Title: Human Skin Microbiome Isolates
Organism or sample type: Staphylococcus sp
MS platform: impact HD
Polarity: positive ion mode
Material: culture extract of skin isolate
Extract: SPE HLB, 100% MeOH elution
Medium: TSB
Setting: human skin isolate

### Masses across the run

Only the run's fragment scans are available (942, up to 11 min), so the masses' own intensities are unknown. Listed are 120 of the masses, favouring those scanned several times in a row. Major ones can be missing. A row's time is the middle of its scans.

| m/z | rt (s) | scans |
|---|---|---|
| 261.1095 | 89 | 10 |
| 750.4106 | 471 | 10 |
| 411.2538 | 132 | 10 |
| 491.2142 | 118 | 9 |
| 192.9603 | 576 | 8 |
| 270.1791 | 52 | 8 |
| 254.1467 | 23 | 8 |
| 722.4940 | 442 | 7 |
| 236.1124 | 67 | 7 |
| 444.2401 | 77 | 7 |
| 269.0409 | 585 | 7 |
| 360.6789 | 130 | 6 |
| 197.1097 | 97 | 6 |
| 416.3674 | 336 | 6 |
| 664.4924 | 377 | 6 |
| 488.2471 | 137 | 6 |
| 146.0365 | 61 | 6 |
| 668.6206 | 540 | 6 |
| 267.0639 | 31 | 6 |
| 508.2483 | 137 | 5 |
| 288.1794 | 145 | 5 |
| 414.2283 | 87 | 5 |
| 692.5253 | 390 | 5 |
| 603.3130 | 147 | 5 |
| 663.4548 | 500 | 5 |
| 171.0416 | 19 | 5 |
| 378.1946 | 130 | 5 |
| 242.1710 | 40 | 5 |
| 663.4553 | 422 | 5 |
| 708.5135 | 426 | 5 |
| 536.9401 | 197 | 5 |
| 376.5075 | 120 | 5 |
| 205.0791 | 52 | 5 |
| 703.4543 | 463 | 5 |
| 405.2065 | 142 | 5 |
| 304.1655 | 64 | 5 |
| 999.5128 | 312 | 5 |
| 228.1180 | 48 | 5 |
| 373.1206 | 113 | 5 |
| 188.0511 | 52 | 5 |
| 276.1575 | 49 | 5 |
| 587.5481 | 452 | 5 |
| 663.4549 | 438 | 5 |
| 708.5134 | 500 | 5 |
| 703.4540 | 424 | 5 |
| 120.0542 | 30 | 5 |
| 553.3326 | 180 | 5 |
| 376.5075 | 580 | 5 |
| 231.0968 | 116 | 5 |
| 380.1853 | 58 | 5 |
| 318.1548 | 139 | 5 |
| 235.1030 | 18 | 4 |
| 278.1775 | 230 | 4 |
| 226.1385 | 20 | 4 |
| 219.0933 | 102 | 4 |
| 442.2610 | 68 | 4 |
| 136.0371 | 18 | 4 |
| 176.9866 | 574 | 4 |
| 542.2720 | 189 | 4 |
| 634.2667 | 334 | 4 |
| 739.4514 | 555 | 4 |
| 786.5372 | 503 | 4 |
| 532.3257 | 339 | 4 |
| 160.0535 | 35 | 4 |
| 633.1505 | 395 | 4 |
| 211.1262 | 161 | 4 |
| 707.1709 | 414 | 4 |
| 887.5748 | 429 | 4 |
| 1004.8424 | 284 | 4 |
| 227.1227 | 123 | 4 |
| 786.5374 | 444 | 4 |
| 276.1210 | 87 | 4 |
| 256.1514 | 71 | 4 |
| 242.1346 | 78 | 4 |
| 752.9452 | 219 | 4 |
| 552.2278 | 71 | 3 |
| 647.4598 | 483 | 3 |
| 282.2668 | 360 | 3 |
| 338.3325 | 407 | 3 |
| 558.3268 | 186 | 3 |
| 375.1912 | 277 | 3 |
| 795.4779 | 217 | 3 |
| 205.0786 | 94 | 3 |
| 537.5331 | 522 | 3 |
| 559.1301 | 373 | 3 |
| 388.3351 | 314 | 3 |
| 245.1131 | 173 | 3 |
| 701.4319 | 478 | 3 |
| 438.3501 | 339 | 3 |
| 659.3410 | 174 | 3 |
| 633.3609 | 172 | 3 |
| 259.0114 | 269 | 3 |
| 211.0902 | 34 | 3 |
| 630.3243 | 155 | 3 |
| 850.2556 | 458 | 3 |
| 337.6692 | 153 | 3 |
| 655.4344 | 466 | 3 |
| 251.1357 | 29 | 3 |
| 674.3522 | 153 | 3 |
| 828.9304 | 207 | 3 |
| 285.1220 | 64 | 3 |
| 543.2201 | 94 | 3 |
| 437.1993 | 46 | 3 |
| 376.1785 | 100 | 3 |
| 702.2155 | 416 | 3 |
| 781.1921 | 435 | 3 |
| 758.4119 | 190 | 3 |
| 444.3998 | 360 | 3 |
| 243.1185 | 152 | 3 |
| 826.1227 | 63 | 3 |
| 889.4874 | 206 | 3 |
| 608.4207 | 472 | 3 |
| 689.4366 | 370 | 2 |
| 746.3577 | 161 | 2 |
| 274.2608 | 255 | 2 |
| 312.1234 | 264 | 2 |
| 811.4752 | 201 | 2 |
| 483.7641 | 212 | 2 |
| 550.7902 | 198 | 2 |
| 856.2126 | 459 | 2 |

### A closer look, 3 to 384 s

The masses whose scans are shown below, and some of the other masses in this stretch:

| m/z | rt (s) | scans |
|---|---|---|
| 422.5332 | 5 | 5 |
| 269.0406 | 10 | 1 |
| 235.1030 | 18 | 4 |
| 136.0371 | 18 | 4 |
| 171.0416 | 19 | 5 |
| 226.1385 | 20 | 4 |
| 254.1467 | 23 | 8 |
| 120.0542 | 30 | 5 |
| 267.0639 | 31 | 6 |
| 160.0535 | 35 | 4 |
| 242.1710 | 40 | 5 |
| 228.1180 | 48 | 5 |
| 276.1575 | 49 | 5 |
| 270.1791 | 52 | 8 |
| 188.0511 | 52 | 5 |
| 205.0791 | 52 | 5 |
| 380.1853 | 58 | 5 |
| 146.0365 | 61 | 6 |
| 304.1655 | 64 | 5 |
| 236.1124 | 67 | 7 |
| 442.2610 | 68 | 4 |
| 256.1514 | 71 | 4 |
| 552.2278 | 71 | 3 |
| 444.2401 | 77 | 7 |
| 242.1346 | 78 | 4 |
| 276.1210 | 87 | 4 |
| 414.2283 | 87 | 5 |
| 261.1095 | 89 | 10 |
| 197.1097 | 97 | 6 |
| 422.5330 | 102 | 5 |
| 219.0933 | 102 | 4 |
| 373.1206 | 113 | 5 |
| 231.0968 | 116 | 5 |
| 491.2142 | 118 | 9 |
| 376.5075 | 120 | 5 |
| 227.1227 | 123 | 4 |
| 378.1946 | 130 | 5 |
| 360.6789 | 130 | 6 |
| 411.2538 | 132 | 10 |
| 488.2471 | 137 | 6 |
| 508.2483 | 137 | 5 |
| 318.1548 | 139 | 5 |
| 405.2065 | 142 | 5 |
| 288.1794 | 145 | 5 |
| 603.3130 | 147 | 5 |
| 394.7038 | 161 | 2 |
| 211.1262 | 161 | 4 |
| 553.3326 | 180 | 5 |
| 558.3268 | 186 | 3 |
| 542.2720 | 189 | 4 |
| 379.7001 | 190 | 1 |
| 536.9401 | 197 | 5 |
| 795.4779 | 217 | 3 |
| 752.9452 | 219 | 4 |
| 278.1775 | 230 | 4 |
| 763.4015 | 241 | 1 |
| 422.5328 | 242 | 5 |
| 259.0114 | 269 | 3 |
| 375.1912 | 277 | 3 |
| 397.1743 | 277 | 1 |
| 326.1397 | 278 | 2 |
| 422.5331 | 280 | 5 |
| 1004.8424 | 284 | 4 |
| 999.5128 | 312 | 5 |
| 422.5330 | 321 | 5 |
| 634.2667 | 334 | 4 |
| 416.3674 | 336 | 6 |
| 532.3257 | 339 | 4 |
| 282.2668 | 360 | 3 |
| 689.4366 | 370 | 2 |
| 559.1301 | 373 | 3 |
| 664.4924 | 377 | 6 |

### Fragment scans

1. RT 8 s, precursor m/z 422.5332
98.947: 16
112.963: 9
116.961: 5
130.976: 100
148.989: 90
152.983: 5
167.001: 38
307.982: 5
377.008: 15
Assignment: Likely inorganic or metal-containing ion. (p = 0.80)

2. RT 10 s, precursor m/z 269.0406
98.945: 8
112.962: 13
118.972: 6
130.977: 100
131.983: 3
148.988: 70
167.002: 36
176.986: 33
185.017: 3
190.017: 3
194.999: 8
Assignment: Likely inorganic or metal-containing ion. (p = 0.80)

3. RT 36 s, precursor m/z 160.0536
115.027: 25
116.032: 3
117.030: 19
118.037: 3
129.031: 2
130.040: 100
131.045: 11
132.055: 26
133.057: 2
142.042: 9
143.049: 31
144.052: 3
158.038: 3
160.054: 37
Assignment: Formula: undetermined. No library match.

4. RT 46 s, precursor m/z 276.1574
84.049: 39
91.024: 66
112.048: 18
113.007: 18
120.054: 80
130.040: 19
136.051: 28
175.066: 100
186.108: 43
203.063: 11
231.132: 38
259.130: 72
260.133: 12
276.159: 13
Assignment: Mass differences fit NH3 to 259.130. Formula: undetermined. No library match.

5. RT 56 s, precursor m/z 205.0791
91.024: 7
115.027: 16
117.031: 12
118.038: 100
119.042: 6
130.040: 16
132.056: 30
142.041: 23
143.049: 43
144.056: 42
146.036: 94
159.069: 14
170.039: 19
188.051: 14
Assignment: Formula: undetermined. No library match.

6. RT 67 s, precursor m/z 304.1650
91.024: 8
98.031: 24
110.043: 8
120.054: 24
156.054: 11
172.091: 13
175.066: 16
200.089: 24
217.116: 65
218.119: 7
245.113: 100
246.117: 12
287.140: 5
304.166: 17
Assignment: Likely magnesium adduct ion: MgC14H29O3Cl+. (p = 0.91)

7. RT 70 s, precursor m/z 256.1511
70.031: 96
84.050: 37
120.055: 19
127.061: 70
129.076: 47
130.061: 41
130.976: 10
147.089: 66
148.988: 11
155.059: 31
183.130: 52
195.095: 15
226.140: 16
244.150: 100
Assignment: Mass differences fit CH2O to 226.140. Formula: undetermined. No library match.

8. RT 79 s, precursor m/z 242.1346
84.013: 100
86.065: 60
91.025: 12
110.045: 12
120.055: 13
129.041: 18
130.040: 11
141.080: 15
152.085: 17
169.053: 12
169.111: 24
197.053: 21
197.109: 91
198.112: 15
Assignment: Formula: undetermined. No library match.

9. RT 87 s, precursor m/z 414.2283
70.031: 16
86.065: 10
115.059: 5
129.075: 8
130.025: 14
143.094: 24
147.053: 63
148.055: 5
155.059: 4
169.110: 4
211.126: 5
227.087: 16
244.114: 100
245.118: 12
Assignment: Likely magnesium adduct ion: MgC18H36N3O4S+. (p = 0.63)

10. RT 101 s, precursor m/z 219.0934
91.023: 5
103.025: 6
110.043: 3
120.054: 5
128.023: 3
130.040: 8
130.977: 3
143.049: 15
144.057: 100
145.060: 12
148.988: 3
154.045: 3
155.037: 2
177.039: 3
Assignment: Likely inorganic or metal-containing ion. A better scan would help confirm this. (p = 0.78)

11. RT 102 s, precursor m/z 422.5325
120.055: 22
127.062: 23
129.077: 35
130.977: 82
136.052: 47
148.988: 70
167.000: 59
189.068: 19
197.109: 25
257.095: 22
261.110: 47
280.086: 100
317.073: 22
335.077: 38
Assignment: Likely inorganic or metal-containing ion. A better scan would help confirm this. (p = 0.78)

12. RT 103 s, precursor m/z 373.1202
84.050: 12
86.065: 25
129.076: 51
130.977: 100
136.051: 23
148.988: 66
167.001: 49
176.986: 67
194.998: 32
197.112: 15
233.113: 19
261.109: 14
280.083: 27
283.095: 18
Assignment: Formula: undetermined. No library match.

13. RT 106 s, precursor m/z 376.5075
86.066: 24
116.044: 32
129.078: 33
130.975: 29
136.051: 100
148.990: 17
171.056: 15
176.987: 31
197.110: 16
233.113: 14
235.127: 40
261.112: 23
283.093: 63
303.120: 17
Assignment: Likely inorganic or metal-containing ion. A better scan would help confirm this. (p = 0.78)

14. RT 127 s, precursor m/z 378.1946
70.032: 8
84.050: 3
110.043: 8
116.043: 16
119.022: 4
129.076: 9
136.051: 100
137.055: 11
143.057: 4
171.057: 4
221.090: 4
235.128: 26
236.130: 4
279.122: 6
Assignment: Likely magnesium adduct ion: MgC11H31N4O7Na+. (p = 0.76)

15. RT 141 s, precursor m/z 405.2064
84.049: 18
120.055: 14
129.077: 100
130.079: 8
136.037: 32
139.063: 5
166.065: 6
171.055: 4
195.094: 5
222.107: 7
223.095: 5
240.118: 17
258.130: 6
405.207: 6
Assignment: Likely magnesium adduct ion: MgC14H34N2O8Na+. (p = 0.58)

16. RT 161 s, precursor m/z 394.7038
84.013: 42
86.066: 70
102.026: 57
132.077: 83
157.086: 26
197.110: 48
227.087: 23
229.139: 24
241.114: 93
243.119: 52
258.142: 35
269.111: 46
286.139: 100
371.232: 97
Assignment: Low-mass fragments fit 157.086 C8H13O3+. Formula: undetermined. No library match.

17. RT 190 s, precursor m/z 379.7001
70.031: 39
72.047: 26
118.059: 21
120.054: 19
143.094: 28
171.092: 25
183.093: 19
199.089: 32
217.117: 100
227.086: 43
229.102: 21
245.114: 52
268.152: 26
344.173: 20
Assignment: Low-mass fragments fit 171.092 C11H11N2+. Formula: undetermined. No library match.

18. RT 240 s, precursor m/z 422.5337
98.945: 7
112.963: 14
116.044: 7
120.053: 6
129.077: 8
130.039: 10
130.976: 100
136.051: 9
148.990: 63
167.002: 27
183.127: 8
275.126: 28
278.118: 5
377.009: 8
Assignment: Likely inorganic or metal-containing ion. A better scan would help confirm this. (p = 0.78)

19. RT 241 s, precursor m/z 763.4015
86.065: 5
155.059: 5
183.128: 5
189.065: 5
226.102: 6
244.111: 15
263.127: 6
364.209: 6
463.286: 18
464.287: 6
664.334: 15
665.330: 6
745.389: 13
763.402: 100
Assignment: Mass differences fit H2O to 745.389. Formula: undetermined. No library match.

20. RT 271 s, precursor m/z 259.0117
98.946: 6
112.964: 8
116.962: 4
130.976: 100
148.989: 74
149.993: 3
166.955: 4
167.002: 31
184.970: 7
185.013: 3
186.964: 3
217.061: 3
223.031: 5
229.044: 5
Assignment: Likely inorganic or metal-containing ion. A better scan would help confirm this. (p = 0.51)

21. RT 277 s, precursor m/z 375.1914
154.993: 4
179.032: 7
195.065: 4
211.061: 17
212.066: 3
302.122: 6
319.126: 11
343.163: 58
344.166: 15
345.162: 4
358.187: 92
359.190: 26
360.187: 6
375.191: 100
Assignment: Tentative composition C20H27N2O5+. This ion alone may not settle the call.

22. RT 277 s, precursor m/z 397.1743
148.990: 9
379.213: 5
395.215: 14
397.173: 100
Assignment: Tentative composition C20H26N2NaO5+. A better scan would help confirm this.

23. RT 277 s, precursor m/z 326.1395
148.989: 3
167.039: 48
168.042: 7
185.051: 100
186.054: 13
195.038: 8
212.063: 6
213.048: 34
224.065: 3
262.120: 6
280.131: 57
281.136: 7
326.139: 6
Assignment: Tentative composition C19H20NO4+. Some main peaks are unassigned, so the spectrum may be mixed.

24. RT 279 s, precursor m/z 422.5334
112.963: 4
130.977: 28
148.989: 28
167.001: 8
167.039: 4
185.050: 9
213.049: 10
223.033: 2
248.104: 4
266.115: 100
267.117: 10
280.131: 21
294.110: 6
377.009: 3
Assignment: Likely inorganic or metal-containing ion. A better scan would help confirm this. (p = 0.78)

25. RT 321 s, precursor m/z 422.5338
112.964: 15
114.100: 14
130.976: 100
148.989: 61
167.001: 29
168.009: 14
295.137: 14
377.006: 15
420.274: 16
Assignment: Likely inorganic or metal-containing ion. (p = 0.80)

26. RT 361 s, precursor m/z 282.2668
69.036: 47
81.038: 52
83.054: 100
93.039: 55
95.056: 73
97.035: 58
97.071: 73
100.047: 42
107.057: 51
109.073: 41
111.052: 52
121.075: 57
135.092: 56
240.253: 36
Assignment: Formula: undetermined. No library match.

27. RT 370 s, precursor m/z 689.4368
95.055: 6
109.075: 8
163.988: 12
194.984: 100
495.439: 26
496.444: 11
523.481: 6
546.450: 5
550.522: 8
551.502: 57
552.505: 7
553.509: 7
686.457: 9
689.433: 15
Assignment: Tentative composition C34H67NaO10P+.
Fragment ions: m/z 689.433 C34H67NaO10P+ (precursor); m/z 495.439 C29H60NaO4+

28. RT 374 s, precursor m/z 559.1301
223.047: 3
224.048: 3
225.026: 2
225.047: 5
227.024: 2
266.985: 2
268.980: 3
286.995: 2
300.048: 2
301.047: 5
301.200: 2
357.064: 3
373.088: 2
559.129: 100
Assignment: Tentative composition C26H25ClN6NaO3S+. A better scan would help confirm this. (p = 0.69).
Possible structures for C26H25ClN6O3S [M+Na]+ (probability): N#CCCN(C1CCCC1)S(=O)(=O)c1ccc(Nc2ncc3c(n2)-c2ccc(Cl)cc2NC(=O)C3)cc1: 0.08; [C-]#[N+]CCN(C1CCCC1)S(=O)(=O)c1ccc(Nc2ncc3c(n2)-c2ccc(Cl)cc2NC(=O)C3)cc1: 0.03; not listed: 0.89
Fragment ions: m/z 559.129 C26H25ClN6NaO3S+ (precursor); m/z 300.048 C19H10NOS+; m/z 268.980 C13H7ClNaOS+

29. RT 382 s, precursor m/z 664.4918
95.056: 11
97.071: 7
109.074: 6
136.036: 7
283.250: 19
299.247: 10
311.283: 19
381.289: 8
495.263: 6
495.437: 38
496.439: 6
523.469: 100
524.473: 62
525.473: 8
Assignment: Ion formula C35H71NO8P+; adduct and structure open.

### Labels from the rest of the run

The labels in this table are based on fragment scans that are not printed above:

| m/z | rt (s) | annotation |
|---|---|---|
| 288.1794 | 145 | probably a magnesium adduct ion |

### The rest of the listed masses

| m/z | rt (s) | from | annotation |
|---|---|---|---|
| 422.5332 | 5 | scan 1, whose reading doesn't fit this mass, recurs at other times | unlabelled (perhaps background, or a peak's tail) |
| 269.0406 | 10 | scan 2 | probably an inorganic or metal-containing ion |
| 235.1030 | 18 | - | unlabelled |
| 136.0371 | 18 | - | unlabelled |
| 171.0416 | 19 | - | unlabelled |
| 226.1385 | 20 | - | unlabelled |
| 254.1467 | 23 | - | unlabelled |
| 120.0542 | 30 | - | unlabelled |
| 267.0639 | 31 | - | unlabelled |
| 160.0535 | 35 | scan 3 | unlabelled |
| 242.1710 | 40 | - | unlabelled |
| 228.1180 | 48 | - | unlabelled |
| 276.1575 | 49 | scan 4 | unlabelled |
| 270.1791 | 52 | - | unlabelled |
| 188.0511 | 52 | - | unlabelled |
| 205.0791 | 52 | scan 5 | unlabelled |
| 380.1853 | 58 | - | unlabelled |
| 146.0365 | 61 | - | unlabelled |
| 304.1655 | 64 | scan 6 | probably a magnesium adduct ion |
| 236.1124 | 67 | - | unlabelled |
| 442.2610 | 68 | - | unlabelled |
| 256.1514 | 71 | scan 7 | unlabelled |
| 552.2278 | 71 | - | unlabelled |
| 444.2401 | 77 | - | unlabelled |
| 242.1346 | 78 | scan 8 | unlabelled |
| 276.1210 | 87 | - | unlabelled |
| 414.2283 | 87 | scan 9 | probably a magnesium adduct ion |
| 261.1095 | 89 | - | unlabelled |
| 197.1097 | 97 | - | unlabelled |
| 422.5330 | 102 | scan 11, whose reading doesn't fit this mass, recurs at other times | unlabelled (perhaps background, or a peak's tail) |
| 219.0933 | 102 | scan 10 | probably an inorganic or metal-containing ion |
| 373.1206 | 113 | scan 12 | unlabelled |
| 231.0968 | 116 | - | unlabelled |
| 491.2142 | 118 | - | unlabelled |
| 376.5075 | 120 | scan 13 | probably an inorganic or metal-containing ion |
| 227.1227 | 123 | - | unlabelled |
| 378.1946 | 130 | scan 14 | probably a magnesium adduct ion |
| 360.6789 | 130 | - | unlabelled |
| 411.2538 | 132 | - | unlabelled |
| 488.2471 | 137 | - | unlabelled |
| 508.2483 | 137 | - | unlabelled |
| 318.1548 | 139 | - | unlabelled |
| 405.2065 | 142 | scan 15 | probably a magnesium adduct ion |
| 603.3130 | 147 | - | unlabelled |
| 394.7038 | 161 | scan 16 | unlabelled |
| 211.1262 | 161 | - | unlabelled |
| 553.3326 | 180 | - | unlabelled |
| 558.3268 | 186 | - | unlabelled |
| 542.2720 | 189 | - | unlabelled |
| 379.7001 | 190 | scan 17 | unlabelled |
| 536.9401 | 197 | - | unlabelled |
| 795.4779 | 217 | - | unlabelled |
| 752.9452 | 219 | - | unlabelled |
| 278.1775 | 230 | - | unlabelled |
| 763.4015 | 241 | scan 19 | unlabelled |
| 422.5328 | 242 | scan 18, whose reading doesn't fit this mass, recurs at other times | unlabelled (perhaps background, or a peak's tail) |
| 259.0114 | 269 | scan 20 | probably an inorganic or metal-containing ion |
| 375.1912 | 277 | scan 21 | tentatively C20H27N2O5+ |
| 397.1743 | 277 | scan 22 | tentatively C20H26N2NaO5+ |
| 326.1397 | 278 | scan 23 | tentatively C19H20NO4+ (the spectrum may be mixed) |
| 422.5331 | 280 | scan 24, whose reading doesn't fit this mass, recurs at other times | unlabelled (perhaps background, or a peak's tail) |
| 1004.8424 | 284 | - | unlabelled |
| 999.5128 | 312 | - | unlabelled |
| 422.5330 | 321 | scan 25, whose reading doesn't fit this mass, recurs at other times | unlabelled (perhaps background, or a peak's tail) |
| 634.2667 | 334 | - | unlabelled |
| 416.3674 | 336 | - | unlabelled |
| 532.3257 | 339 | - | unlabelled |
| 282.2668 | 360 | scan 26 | unlabelled |
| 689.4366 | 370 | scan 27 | tentatively C34H67NaO10P+ |
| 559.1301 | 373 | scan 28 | tentatively C26H25ClN6NaO3S+ |
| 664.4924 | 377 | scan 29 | probably C35H71NO8P+ |